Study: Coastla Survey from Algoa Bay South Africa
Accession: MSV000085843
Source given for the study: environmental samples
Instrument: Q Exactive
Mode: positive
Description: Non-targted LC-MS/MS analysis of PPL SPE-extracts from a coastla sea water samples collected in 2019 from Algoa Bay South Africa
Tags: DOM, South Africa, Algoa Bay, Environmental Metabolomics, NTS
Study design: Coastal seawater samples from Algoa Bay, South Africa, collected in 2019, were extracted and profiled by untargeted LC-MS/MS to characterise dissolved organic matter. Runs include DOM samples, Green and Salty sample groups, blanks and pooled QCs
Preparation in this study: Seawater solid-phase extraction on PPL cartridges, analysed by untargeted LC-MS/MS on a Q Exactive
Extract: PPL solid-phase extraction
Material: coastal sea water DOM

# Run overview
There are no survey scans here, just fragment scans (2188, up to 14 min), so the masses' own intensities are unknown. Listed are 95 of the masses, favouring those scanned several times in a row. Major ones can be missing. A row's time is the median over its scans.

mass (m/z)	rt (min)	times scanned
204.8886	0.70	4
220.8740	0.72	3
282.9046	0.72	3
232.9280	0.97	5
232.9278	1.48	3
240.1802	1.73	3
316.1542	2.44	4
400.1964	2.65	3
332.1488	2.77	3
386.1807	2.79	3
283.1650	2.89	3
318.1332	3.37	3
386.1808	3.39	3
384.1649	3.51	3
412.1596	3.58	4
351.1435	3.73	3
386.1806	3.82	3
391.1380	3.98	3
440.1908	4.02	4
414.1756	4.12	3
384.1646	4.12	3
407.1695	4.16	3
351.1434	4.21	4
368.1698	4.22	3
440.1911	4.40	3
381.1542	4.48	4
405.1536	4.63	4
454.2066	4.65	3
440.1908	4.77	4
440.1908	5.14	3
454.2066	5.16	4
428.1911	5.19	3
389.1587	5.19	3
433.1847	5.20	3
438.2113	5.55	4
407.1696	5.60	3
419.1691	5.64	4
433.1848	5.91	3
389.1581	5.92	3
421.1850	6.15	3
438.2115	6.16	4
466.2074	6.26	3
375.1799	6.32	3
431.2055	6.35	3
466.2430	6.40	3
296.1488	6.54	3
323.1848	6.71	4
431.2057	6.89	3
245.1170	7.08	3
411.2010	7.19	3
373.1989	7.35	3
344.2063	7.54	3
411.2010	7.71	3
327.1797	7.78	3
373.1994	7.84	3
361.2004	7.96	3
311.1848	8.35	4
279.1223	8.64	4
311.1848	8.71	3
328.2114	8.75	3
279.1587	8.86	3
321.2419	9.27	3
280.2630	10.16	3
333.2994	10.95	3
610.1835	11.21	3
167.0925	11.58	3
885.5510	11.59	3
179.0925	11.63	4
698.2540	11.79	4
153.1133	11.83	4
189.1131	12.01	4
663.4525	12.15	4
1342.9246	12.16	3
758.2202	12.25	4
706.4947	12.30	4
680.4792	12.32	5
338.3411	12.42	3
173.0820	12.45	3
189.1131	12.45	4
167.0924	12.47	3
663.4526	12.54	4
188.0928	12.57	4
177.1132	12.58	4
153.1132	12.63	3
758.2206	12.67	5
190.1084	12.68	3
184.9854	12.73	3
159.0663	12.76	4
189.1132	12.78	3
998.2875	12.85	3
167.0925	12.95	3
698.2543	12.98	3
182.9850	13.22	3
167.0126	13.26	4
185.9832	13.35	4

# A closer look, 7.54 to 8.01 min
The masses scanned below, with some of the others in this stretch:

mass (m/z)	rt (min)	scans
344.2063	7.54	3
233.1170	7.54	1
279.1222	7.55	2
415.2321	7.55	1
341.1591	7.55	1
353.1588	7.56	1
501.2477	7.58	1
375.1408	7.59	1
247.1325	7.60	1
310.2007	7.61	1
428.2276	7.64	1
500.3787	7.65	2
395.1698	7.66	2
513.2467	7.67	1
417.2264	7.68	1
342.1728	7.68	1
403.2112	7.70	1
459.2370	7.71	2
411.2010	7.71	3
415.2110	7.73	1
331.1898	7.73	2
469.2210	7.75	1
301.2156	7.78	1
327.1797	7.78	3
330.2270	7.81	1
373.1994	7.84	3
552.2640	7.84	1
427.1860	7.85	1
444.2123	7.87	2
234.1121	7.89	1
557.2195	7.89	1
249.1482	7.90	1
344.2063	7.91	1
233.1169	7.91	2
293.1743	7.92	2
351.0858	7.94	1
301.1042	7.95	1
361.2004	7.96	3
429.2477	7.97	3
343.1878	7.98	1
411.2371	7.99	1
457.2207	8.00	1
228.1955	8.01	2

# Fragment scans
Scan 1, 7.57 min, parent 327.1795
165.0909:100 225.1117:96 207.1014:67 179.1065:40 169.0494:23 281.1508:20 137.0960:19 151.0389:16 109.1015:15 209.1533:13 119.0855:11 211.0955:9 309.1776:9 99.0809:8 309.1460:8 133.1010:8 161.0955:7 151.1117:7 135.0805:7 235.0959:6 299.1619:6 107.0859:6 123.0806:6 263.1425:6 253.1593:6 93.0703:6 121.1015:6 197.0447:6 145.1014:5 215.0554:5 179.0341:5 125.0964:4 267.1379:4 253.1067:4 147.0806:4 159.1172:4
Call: Ion C17H27O6+, likely [M+H]+ of C17H26O6; structure open. Confidence 0.84.
Peak assignments: m/z 93.0703 C7H9+ | m/z 99.0809 C6H11O+ | m/z 107.0859 C8H11+ | m/z 109.1015 C8H13+ | m/z 119.0855 C9H11+ | m/z 121.1015 C9H13+ | m/z 123.0806 C8H11O+ | m/z 125.0964 C8H13O+ | m/z 137.0960 C9H13O+ | m/z 147.0806 C10H11O+ | m/z 151.0389 C8H7O3+ | m/z 151.1117 C10H15O+ | m/z 159.1172 C12H15+ | m/z 161.0955 C11H13O+ | m/z 165.0909 C10H13O2+ | m/z 169.0494 C8H9O4+ | m/z 179.0341 C9H7O4+ | m/z 179.1065 C11H15O2+ | m/z 197.0447 C9H9O5+ | m/z 207.1014 C12H15O3+ | m/z 209.1533 C13H21O2+ | m/z 215.0554 C9H11O6+ | m/z 225.1117 C12H17O4+ | m/z 253.1067 C13H17O5+ loss of C4H10O

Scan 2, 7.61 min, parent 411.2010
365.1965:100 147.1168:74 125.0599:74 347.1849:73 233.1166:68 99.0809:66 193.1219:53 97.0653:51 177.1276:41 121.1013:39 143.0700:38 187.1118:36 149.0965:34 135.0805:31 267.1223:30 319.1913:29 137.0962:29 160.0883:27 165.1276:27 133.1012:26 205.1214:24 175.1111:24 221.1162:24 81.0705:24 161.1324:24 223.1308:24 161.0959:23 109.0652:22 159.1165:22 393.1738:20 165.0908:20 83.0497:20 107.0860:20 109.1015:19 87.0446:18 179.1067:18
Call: Ion formula probably C21H31O8+. Confidence 0.82.
Peak assignments: m/z 81.0705 C6H9+ | m/z 83.0497 C5H7O+ | m/z 87.0446 C4H7O2+ | m/z 97.0653 C6H9O+ | m/z 99.0809 C6H11O+ | m/z 107.0860 C8H11+ | m/z 109.0652 C7H9O+ | m/z 109.1015 C8H13+ | m/z 121.1013 C9H13+ | m/z 125.0599 C7H9O2+ | m/z 137.0962 C9H13O+ | m/z 143.0700 C7H11O3+ | m/z 147.1168 C11H15+ | m/z 149.0965 C10H13O+ | m/z 159.1165 C12H15+ | m/z 160.0883 C11H12O+• | m/z 161.0959 C11H13O+ | m/z 161.1324 C12H17+ | m/z 165.0908 C10H13O2+ | m/z 165.1276 C11H17O+ | m/z 175.1111 C12H15O+ | m/z 177.1276 C12H17O+ | m/z 179.1067 C11H15O2+ | m/z 187.1118 C13H15O+ | m/z 193.1219 C12H17O2+ | m/z 233.1166 C14H17O3+ | m/z 267.1223 C14H19O5+ | m/z 319.1913 C19H27O4+ loss of C2H4O4 | m/z 347.1849 C20H27O5+ loss of CH2O2 + H2O | m/z 365.1965 C20H29O6+ loss of CH2O2

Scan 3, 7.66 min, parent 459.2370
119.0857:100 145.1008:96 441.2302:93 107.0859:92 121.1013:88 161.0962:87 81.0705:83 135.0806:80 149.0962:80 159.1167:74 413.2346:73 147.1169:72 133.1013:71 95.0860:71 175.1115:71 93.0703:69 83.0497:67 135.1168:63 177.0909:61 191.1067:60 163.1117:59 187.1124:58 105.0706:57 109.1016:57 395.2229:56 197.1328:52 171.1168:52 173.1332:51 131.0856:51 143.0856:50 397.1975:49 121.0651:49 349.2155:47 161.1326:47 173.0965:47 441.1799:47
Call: Composition C26H35O7+; not identified further. Confidence 1.00.
Peak assignments: m/z 81.0705 C6H9+ | m/z 83.0497 C5H7O+ | m/z 93.0703 C7H9+ | m/z 95.0860 C7H11+ | m/z 105.0706 C8H9+ | m/z 107.0859 C8H11+ | m/z 109.1016 C8H13+ | m/z 119.0857 C9H11+ | m/z 121.0651 C8H9O+ | m/z 121.1013 C9H13+ | m/z 131.0856 C10H11+ | m/z 135.1168 C10H15+ | m/z 143.0856 C11H11+ | m/z 147.1169 C11H15+ | m/z 149.0962 C10H13O+ | m/z 159.1167 C12H15+ | m/z 161.0962 C11H13O+ | m/z 161.1326 C12H17+ | m/z 163.1117 C11H15O+ | m/z 171.1168 C13H15+ | m/z 173.0965 C12H13O+ | m/z 173.1332 C13H17+ | m/z 175.1115 C12H15O+ | m/z 177.0909 C11H13O2+ | m/z 187.1124 C13H15O+ | m/z 191.1067 C12H15O2+ | m/z 197.1328 C15H17+ | m/z 395.2229 C25H31O4+ loss of CH2O2 + H2O

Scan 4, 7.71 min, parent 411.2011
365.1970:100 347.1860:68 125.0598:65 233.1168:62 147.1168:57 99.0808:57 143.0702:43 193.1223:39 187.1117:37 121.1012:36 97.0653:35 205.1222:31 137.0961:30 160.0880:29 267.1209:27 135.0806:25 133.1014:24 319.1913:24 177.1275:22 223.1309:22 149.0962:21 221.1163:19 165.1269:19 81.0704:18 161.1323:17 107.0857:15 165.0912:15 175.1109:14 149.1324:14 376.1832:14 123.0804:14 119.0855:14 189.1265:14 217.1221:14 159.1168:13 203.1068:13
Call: Ion formula probably C21H31O8+. Confidence 0.82.
Peak assignments: m/z 81.0704 C6H9+ | m/z 97.0653 C6H9O+ | m/z 99.0808 C6H11O+ | m/z 107.0857 C8H11+ | m/z 119.0855 C9H11+ | m/z 121.1012 C9H13+ | m/z 123.0804 C8H11O+ | m/z 125.0598 C7H9O2+ | m/z 137.0961 C9H13O+ | m/z 143.0702 C7H11O3+ | m/z 147.1168 C11H15+ | m/z 149.0962 C10H13O+ | m/z 149.1324 C11H17+ | m/z 159.1168 C12H15+ | m/z 160.0880 C11H12O+• | m/z 161.1323 C12H17+ | m/z 165.0912 C10H13O2+ | m/z 165.1269 C11H17O+ | m/z 177.1275 C12H17O+ | m/z 187.1117 C13H15O+ | m/z 193.1223 C12H17O2+ | m/z 203.1068 C13H15O2+ | m/z 205.1222 C13H17O2+ | m/z 217.1221 C14H17O2+ | m/z 233.1168 C14H17O3+ | m/z 319.1913 C19H27O4+ loss of C2H4O4 | m/z 347.1860 C20H27O5+ loss of CH2O2 + H2O | m/z 365.1970 C20H29O6+ loss of CH2O2

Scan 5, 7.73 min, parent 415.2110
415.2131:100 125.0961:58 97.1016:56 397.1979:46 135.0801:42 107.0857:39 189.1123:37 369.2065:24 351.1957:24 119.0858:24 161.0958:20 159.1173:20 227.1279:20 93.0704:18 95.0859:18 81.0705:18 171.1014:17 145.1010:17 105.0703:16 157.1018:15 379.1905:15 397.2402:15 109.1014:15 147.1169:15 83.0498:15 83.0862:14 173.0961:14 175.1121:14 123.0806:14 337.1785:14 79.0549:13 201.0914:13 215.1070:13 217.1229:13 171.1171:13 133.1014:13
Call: Composition C24H31O6+; not identified further. Confidence 0.99.
Peak assignments: m/z 79.0549 C6H7+ | m/z 81.0705 C6H9+ | m/z 83.0498 C5H7O+ | m/z 83.0862 C6H11+ | m/z 93.0704 C7H9+ | m/z 95.0859 C7H11+ | m/z 97.1016 C7H13+ | m/z 105.0703 C8H9+ | m/z 107.0857 C8H11+ | m/z 109.1014 C8H13+ | m/z 119.0858 C9H11+ | m/z 123.0806 C8H11O+ | m/z 125.0961 C8H13O+ | m/z 147.1169 C11H15+ | m/z 157.1018 C12H13+ | m/z 159.1173 C12H15+ | m/z 161.0958 C11H13O+ | m/z 171.1014 C9H15O3+ | m/z 171.1171 C13H15+ | m/z 173.0961 C12H13O+ | m/z 175.1121 C12H15O+ | m/z 189.1123 C9H17O4+ | m/z 201.0914 C13H13O2+ | m/z 215.1070 C14H15O2+ | m/z 217.1229 C14H17O2+ | m/z 227.1279 C12H19O4+ | m/z 351.1957 C23H27O3+ loss of CH2O2 + H2O | m/z 369.2065 C23H29O4+ loss of CH2O2 | m/z 379.1905 C24H27O4+ loss of 2 H2O | m/z 415.2131 C24H31O6+ (precursor)

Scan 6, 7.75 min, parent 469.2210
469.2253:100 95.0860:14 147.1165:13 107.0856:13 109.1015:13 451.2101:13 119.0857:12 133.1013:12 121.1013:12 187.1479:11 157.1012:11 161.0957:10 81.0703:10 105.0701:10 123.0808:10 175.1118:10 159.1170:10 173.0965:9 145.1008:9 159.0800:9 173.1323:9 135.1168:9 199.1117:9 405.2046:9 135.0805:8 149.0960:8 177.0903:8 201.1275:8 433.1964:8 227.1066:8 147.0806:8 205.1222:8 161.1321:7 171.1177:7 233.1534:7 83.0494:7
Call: Ion formula probably C27H33O7+. Confidence 0.84.
Peak assignments: m/z 81.0703 C6H9+ | m/z 83.0494 C5H7O+ | m/z 95.0860 C7H11+ | m/z 105.0701 C8H9+ | m/z 107.0856 C8H11+ | m/z 109.1015 C8H13+ | m/z 119.0857 C9H11+ | m/z 121.1013 C9H13+ | m/z 123.0808 C8H11O+ | m/z 135.1168 C10H15+ | m/z 147.0806 C10H11O+ | m/z 147.1165 C11H15+ | m/z 149.0960 C10H13O+ | m/z 157.1012 C12H13+ | m/z 159.0800 C11H11O+ | m/z 159.1170 C12H15+ | m/z 161.0957 C11H13O+ | m/z 161.1321 C12H17+ | m/z 171.1177 C13H15+ | m/z 173.0965 C12H13O+ | m/z 173.1323 C13H17+ | m/z 175.1118 C12H15O+ | m/z 187.1479 C14H19+ | m/z 199.1117 C14H15O+ | m/z 201.1275 C14H17O+ | m/z 205.1222 C13H17O2+ | m/z 227.1066 C15H15O2+ | m/z 233.1534 C15H21O2+ | m/z 469.2253 C27H33O7+ (precursor)

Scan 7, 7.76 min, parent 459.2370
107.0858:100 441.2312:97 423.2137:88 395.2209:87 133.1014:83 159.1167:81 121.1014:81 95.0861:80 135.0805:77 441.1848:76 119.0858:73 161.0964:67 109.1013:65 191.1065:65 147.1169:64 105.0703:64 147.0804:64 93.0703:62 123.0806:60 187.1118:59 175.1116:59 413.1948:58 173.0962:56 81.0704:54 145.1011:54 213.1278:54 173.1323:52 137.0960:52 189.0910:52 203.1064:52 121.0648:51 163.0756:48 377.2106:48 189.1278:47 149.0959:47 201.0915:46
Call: Ion C26H35O7+, likely [M+H]+ of C26H34O7; structure open. Confidence 0.92.
Peak assignments: m/z 81.0704 C6H9+ | m/z 93.0703 C7H9+ | m/z 95.0861 C7H11+ | m/z 105.0703 C8H9+ | m/z 107.0858 C8H11+ | m/z 109.1013 C8H13+ | m/z 119.0858 C9H11+ | m/z 121.0648 C8H9O+ | m/z 121.1014 C9H13+ | m/z 123.0806 C8H11O+ | m/z 137.0960 C9H13O+ | m/z 147.0804 C10H11O+ | m/z 147.1169 C11H15+ | m/z 149.0959 C10H13O+ | m/z 159.1167 C12H15+ | m/z 161.0964 C11H13O+ | m/z 163.0756 C10H11O2+ | m/z 173.0962 C12H13O+ | m/z 173.1323 C13H17+ | m/z 175.1116 C12H15O+ | m/z 187.1118 C13H15O+ | m/z 189.0910 C12H13O2+ | m/z 189.1278 C13H17O+ | m/z 191.1065 C12H15O2+ | m/z 201.0915 C13H13O2+ | m/z 203.1064 C13H15O2+ | m/z 213.1278 C15H17O+ | m/z 377.2106 C25H29O3+

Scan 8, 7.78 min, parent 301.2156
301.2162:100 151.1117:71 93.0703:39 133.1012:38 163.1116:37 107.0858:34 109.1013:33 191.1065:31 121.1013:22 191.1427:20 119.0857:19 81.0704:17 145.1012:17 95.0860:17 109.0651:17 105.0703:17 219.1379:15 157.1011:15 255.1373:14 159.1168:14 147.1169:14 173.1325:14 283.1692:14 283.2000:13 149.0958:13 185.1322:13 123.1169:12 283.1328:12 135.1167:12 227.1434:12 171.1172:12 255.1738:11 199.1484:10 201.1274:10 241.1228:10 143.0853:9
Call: Composition C20H29O2+; not identified further. Confidence 1.00.
Peak assignments: m/z 81.0704 C6H9+ | m/z 93.0703 C7H9+ | m/z 95.0860 C7H11+ | m/z 105.0703 C8H9+ | m/z 107.0858 C8H11+ | m/z 109.0651 C7H9O+ | m/z 109.1013 C8H13+ | m/z 119.0857 C9H11+ | m/z 121.1013 C9H13+ | m/z 123.1169 C9H15+ | m/z 135.1167 C10H15+ | m/z 143.0853 C11H11+ | m/z 147.1169 C11H15+ | m/z 149.0958 C10H13O+ | m/z 151.1117 C10H15O+ | m/z 157.1011 C12H13+ | m/z 159.1168 C12H15+ | m/z 163.1116 C11H15O+ | m/z 171.1172 C13H15+ | m/z 173.1325 C13H17+ | m/z 185.1322 C14H17+ | m/z 191.1065 C12H15O2+ | m/z 191.1427 C13H19O+ | m/z 199.1484 C15H19+ | m/z 201.1274 C14H17O+ | m/z 219.1379 C14H19O2+ loss of C6H10 | m/z 227.1434 C16H19O+ loss of C4H10O | m/z 255.1738 C18H23O+ loss of C2H6O | m/z 301.2162 C20H29O2+ (precursor)

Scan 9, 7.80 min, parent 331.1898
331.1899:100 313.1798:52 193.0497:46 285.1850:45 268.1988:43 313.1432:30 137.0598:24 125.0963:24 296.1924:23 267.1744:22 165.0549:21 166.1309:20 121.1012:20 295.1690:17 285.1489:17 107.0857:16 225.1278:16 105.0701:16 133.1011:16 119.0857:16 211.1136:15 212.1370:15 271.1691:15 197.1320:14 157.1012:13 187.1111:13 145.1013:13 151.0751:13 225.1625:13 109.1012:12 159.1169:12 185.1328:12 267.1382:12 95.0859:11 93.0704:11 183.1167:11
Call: Composition C20H27O4+; not identified further. Confidence 0.99.
Peak assignments: m/z 93.0704 C7H9+ | m/z 95.0859 C7H11+ | m/z 105.0701 C8H9+ | m/z 107.0857 C8H11+ | m/z 109.1012 C8H13+ | m/z 119.0857 C9H11+ | m/z 121.1012 C9H13+ | m/z 125.0963 C8H13O+ | m/z 137.0598 C8H9O2+ | m/z 151.0751 C9H11O2+ | m/z 157.1012 C12H13+ | m/z 159.1169 C12H15+ | m/z 165.0549 C9H9O3+ | m/z 183.1167 C14H15+ | m/z 185.1328 C14H17+ | m/z 187.1111 C13H15O+ | m/z 193.0497 C10H9O4+ | m/z 197.1320 C15H17+ | m/z 225.1278 C16H17O+ | m/z 267.1382 C18H19O2+ | m/z 267.1744 C19H23O+ loss of CH2O2 + H2O | m/z 271.1691 C18H23O2+ loss of C2H4O2 | m/z 285.1489 C18H21O3+ loss of C2H6O | m/z 285.1850 C19H25O2+ loss of CH2O2 | m/z 295.1690 C20H23O2+ loss of 2 H2O | m/z 313.1798 C20H25O3+ loss of H2O | m/z 331.1899 C20H27O4+ (precursor)

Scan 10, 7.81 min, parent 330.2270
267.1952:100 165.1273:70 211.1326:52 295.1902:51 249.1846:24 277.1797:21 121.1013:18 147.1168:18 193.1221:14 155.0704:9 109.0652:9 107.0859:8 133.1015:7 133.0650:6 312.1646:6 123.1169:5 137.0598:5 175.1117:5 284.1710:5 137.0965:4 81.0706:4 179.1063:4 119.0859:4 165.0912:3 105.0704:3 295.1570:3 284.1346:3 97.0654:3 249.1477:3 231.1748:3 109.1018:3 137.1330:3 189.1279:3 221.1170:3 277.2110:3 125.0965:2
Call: Ion C17H32NO5+, likely [M+NH4]+ of C17H28O5; structure open. Confidence 0.96.
Peak assignments: m/z 81.0706 C6H9+ | m/z 107.0859 C8H11+ | m/z 109.0652 C7H9O+ | m/z 121.1013 C9H13+ | m/z 123.1169 C9H15+ | m/z 133.0650 C9H9O+ | m/z 137.0598 C8H9O2+ | m/z 137.0965 C9H13O+ | m/z 147.1168 C11H15+ | m/z 155.0704 C8H11O3+ | m/z 165.1273 C11H17O+ | m/z 175.1117 C12H15O+ | m/z 211.1326 C12H19O3+ | m/z 249.1846 C16H25O2+ | m/z 267.1952 C16H27O3+ loss of CH5NO2 | m/z 277.1797 C17H25O3+ loss of 2 H2O + NH3 | m/z 295.1902 C17H27O4+ loss of H2O + NH3

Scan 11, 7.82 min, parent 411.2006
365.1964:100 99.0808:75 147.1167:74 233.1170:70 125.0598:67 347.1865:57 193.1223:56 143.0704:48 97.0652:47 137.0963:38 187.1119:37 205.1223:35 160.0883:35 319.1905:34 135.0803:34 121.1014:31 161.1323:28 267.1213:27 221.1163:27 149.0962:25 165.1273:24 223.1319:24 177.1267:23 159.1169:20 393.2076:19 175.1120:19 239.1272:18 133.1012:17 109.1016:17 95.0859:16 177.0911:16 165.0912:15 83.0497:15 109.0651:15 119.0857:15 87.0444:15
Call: Ion formula probably C21H31O8+. Confidence 0.82.
Peak assignments: m/z 83.0497 C5H7O+ | m/z 87.0444 C4H7O2+ | m/z 95.0859 C7H11+ | m/z 97.0652 C6H9O+ | m/z 99.0808 C6H11O+ | m/z 109.0651 C7H9O+ | m/z 109.1016 C8H13+ | m/z 119.0857 C9H11+ | m/z 121.1014 C9H13+ | m/z 125.0598 C7H9O2+ | m/z 137.0963 C9H13O+ | m/z 143.0704 C7H11O3+ | m/z 147.1167 C11H15+ | m/z 149.0962 C10H13O+ | m/z 159.1169 C12H15+ | m/z 160.0883 C11H12O+• | m/z 161.1323 C12H17+ | m/z 165.0912 C10H13O2+ | m/z 165.1273 C11H17O+ | m/z 175.1120 C12H15O+ | m/z 177.0911 C11H13O2+ | m/z 177.1267 C12H17O+ | m/z 187.1119 C13H15O+ | m/z 193.1223 C12H17O2+ | m/z 205.1223 C13H17O2+ | m/z 233.1170 C14H17O3+ | m/z 239.1272 C13H19O4+ | m/z 319.1905 C19H27O4+ loss of C2H4O4 | m/z 347.1865 C20H27O5+ loss of CH2O2 + H2O | m/z 365.1964 C20H29O6+ loss of CH2O2

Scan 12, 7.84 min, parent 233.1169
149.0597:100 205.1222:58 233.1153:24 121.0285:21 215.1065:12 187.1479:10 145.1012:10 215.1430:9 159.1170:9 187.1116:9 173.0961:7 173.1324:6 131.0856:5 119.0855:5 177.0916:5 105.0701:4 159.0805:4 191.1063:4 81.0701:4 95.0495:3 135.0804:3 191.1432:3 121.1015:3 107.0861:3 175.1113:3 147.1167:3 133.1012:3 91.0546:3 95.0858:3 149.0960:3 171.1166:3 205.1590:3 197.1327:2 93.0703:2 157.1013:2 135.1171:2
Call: Composition C14H17O3+; not identified further. Confidence 1.00. Likely class: Organooxygen compounds.
Peak assignments: m/z 105.0701 C8H9+ | m/z 119.0855 C9H11+ | m/z 121.0285 C7H5O2+ | m/z 131.0856 C10H11+ | m/z 149.0597 C9H9O2+ loss of C5H8O | m/z 159.0805 C11H11O+ loss of C3H6O2 | m/z 159.1170 C12H15+ loss of C2H2O3 | m/z 173.0961 C12H13O+ loss of C2H4O2 | m/z 177.0916 C11H13O2+ loss of C3H4O | m/z 187.1116 C13H15O+ loss of CH2O2 | m/z 191.1063 C12H15O2+ loss of C2H2O | m/z 205.1222 C13H17O2+ loss of CO | m/z 215.1065 C14H15O2+ loss of H2O | m/z 233.1153 C14H17O3+ (precursor)

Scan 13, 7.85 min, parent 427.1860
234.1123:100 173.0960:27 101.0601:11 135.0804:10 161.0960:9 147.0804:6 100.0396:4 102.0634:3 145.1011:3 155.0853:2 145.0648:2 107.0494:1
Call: Tentatively CC(C)(c1ccc(OCC2CNC(=O)O2)cc1)c1ccc(OCC2CNC(=O)O2)cc1 (C23H26N2O6, [M+H]+). Confidence 0.56.
Chance of each structure for C23H26N2O6 [M+H]+: CC(C)(c1ccc(OCC2CNC(=O)O2)cc1)c1ccc(OCC2CNC(=O)O2)cc1: 56% | other: 44%
Peak assignments: m/z 100.0396 C4H6NO2+ | m/z 101.0601 C5H9O2+ | m/z 147.0804 C10H11O+ | m/z 161.0960 C11H13O+ | m/z 173.0960 C12H13O+ | m/z 234.1123 C13H16NO3+

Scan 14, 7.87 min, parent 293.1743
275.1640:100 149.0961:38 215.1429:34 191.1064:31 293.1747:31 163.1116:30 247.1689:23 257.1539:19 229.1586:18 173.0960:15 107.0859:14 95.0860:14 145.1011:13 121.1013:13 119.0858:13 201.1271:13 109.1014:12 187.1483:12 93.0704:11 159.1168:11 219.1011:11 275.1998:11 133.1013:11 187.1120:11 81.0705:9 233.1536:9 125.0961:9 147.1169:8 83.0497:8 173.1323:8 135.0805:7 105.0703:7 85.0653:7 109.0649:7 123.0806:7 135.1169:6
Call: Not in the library, but it fragments like parthenolide (C=C1C(=O)OC2C1CCC(C)=CCCC1(C)OC21) offset by +44.0262 = +C2H4O. Formula C17H24O4, [M+H]+. The formula is firmer than the structure.
Peak assignments: m/z 81.0705 C6H9+ | m/z 93.0704 C7H9+ | m/z 95.0860 C7H11+ | m/z 105.0703 C8H9+ | m/z 107.0859 C8H11+ | m/z 109.0649 C7H9O+ | m/z 109.1014 C8H13+ | m/z 119.0858 C9H11+ | m/z 121.1013 C9H13+ | m/z 123.0806 C8H11O+ | m/z 125.0961 C8H13O+ | m/z 147.1169 C11H15+ | m/z 149.0961 C10H13O+ | m/z 159.1168 C12H15+ | m/z 163.1116 C11H15O+ | m/z 173.0960 C12H13O+ | m/z 187.1120 C13H15O+ | m/z 187.1483 C14H19+ | m/z 191.1064 C12H15O2+ | m/z 201.1271 C14H17O+ loss of C3H8O3 | m/z 215.1429 C15H19O+ loss of C2H6O3 | m/z 219.1011 C13H15O3+ loss of C4H10O | m/z 229.1586 C16H21O+ loss of CH2O2 + H2O | m/z 233.1536 C15H21O2+ loss of C2H4O2 | m/z 247.1689 C16H23O2+ loss of CH2O2 | m/z 257.1539 C17H21O2+ loss of 2 H2O | m/z 275.1640 C17H23O3+ loss of H2O | m/z 293.1747 C17H25O4+ (precursor)

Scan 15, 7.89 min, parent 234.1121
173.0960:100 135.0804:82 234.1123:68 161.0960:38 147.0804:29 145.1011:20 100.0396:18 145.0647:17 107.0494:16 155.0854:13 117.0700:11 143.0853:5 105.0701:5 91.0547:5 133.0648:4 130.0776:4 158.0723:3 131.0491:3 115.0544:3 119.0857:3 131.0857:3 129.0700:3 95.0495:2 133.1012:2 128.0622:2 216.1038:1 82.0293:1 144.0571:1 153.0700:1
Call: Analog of Metaxalone (Cc1cc(C)cc(OCC2CNC(=O)O2)c1); mass difference +12.0000, +C. Likely C13H15NO3, observed as [M+H]+. The scaffold is a hypothesis.
Peak assignments: m/z 91.0547 C7H7+ | m/z 95.0495 C6H7O+ | m/z 100.0396 C4H6NO2+ | m/z 105.0701 C8H9+ | m/z 107.0494 C7H7O+ | m/z 115.0544 C9H7+ | m/z 117.0700 C9H9+ | m/z 119.0857 C9H11+ | m/z 129.0700 C10H9+ | m/z 131.0491 C9H7O+ | m/z 131.0857 C10H11+ | m/z 143.0853 C11H11+ loss of C2H5NO3 | m/z 145.0647 C10H9O+ loss of C3H7NO2 | m/z 147.0804 C10H11O+ loss of C3H5NO2 | m/z 155.0854 C12H11+ loss of CH5NO3 | m/z 161.0960 C11H13O+ loss of C2H3NO2 | m/z 173.0960 C12H13O+ loss of CH3NO2 | m/z 234.1123 C13H16NO3+ (precursor)

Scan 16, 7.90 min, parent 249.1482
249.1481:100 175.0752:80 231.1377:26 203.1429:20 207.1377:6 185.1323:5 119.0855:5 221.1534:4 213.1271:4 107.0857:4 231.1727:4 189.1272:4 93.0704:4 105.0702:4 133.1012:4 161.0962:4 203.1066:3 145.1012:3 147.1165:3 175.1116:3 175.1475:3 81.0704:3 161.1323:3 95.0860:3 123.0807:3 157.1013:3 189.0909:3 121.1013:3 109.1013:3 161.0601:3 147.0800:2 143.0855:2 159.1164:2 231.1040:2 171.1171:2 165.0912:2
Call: Composition C15H21O3+; not identified further. Confidence 1.00.
Peak assignments: m/z 93.0704 C7H9+ | m/z 105.0702 C8H9+ | m/z 107.0857 C8H11+ | m/z 119.0855 C9H11+ | m/z 147.1165 C11H15+ | m/z 161.0962 C11H13O+ loss of C4H8O2 | m/z 175.0752 C11H11O2+ loss of C4H10O | m/z 185.1323 C14H17+ loss of CH2O2 + H2O | m/z 189.1272 C13H17O+ loss of C2H4O2 | m/z 203.1066 C13H15O2+ loss of C2H6O | m/z 203.1429 C14H19O+ loss of CH2O2 | m/z 207.1377 C13H19O2+ loss of C2H2O | m/z 213.1271 C15H17O+ loss of 2 H2O | m/z 221.1534 C14H21O2+ loss of CO | m/z 231.1377 C15H19O2+ loss of H2O | m/z 249.1481 C15H21O3+ (precursor)

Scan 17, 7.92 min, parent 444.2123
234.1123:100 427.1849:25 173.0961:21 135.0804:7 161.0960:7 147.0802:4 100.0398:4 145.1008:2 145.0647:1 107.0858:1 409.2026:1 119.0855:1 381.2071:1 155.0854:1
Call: Comes out with scan 13, and the two masses fit one molecule, C23H26N2O6, as [M+H]+ there and [M+NH4]+ here. So this ion is probably C23H30N3O6+.
Peak assignments: m/z 147.0802 C10H11O+ | m/z 161.0960 C11H13O+ | m/z 173.0961 C12H13O+ | m/z 234.1123 C13H16NO3+

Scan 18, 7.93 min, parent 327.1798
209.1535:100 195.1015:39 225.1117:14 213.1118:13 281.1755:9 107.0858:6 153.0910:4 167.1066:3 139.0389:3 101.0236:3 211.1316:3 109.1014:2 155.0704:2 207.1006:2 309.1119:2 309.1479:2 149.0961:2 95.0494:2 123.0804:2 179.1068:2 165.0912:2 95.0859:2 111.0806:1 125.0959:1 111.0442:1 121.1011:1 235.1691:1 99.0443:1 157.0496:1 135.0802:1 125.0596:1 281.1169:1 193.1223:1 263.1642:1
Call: Ion C17H27O6+, likely [M+H]+ of C17H26O6; structure open. Confidence 0.79.
Peak assignments: m/z 107.0858 C8H11+ | m/z 153.0910 C9H13O2+ | m/z 195.1015 C11H15O3+ | m/z 209.1535 C13H21O2+ | m/z 213.1118 C11H17O4+ | m/z 225.1117 C12H17O4+ | m/z 281.1755 C16H25O4+ loss of CH2O2

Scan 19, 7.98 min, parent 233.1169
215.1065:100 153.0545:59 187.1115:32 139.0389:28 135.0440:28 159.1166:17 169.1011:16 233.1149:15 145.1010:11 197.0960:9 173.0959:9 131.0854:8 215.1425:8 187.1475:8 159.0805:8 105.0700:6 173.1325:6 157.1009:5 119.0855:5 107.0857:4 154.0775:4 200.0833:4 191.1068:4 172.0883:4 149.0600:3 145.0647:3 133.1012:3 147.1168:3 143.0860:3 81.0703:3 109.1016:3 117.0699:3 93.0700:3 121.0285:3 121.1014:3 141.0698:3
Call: Tentatively fraxinellone, CC1=C2C(=O)OC(c3ccoc3)C2(C)CCC1 (C14H16O3, [M+H]+). Confidence 0.59.
Chance of each structure for C14H16O3 [M+H]+: fraxinellone, CC1=C2C(=O)OC(c3ccoc3)C2(C)CCC1: 59% | CC1=C2C(=O)OC(c3ccco3)C2(C)CCC1: 4% | Mexicanin E, C=C1C(=O)OC2CC(C)C3C=CC(=O)C3CC12: 3% | other: 34%
Peak assignments: m/z 105.0700 C8H9+ | m/z 107.0857 C8H11+ | m/z 119.0855 C9H11+ | m/z 131.0854 C10H11+ | m/z 135.0440 C8H7O2+ loss of C6H10O | m/z 139.0389 C7H7O3+ loss of C7H10 | m/z 153.0545 C8H9O3+ loss of C6H8 | m/z 157.1009 C12H13+ loss of C2H4O3 | m/z 159.0805 C11H11O+ loss of C3H6O2 | m/z 159.1166 C12H15+ loss of C2H2O3 | m/z 169.1011 C13H13+ loss of CH2O2 + H2O | m/z 173.0959 C12H13O+ loss of C2H4O2 | m/z 187.1115 C13H15O+ loss of CH2O2 | m/z 191.1068 C12H15O2+ loss of C2H2O | m/z 197.0960 C14H13O+ loss of 2 H2O | m/z 215.1065 C14H15O2+ loss of H2O | m/z 233.1149 C14H17O3+ (precursor)

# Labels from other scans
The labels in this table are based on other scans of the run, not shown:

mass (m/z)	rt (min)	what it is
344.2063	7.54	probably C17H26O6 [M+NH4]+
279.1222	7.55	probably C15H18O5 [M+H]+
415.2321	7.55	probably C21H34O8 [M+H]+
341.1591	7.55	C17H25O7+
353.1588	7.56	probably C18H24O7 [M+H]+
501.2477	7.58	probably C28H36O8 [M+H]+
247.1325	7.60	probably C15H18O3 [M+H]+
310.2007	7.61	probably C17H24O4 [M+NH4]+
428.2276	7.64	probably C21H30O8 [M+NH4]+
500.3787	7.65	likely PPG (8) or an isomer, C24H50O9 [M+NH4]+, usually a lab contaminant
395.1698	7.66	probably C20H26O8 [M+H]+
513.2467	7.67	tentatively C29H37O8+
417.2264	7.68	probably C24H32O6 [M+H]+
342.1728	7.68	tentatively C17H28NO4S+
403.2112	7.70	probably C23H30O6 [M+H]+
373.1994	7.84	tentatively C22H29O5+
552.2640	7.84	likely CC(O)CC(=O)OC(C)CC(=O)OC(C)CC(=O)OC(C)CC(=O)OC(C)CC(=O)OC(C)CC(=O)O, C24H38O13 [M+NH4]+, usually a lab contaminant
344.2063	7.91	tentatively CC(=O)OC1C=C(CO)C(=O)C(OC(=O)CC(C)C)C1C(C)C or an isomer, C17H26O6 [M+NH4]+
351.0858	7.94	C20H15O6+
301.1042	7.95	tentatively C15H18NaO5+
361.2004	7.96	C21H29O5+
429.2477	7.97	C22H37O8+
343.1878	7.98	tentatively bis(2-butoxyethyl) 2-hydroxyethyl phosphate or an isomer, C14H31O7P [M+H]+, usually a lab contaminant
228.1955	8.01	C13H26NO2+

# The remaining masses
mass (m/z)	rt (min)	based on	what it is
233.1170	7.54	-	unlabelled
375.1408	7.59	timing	probably [M+Na]+ of the molecule that gives 353.1588 (C18H24O7)
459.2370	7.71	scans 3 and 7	probably C26H34O7 [M+H]+
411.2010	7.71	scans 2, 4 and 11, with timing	probably [M+H]+ of the molecule that gives 428.2276 (C21H30O8)
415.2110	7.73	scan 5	C24H31O6+
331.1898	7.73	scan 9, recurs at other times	C20H27O4+ (perhaps background, or a peak's tail)
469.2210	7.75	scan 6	tentatively C27H33O7+
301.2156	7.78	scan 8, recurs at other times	C20H29O2+ (perhaps background, or a peak's tail)
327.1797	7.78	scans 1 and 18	probably C17H26O6 [M+H]+
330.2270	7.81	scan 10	probably C17H28O5 [M+NH4]+
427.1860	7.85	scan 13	tentatively CC(C)(c1ccc(OCC2CNC(=O)O2)cc1)c1ccc(OCC2CNC(=O)O2)cc1, C23H26N2O6 [M+H]+, usually a lab contaminant
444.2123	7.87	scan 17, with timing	probably [M+NH4]+ of the molecule that gives 427.1860 (C23H26N2O6), usually a lab contaminant
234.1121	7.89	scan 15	probably C13H15NO3 [M+H]+
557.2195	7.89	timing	probably [M+Na]+ of the molecule that gives 552.2640 (C24H38O13), usually a lab contaminant
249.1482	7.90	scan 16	C15H21O3+
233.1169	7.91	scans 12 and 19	tentatively fraxinellone, C14H16O3 [M+H]+
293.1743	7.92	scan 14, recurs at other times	probably C17H24O4 [M+H]+ (perhaps background, or a peak's tail)
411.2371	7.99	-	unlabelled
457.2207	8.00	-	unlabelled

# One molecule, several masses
- At 7.56 min, 2 masses probably come from one molecule, C18H24O7: 353.1588 [M+H]+ and 375.1408 [M+Na]+.
- At 7.64 min, 2 masses probably come from one molecule, C21H30O8: 428.2276 [M+NH4]+ and 411.2010 [M+H]+.
- At 7.84 min, 2 masses probably come from one molecule, likely CC(O)CC(=O)OC(C)CC(=O)OC(C)CC(=O)OC(C)CC(=O)OC(C)CC(=O)OC(C)CC(=O)O (C24H38O13), usually a lab contaminant: 552.2640 [M+NH4]+ and 557.2195 [M+Na]+.
- At 7.85 min, 2 masses probably come from one molecule, tentatively CC(C)(c1ccc(OCC2CNC(=O)O2)cc1)c1ccc(OCC2CNC(=O)O2)cc1 (C23H26N2O6), usually a lab contaminant: 427.1860 [M+H]+ and 444.2123 [M+NH4]+.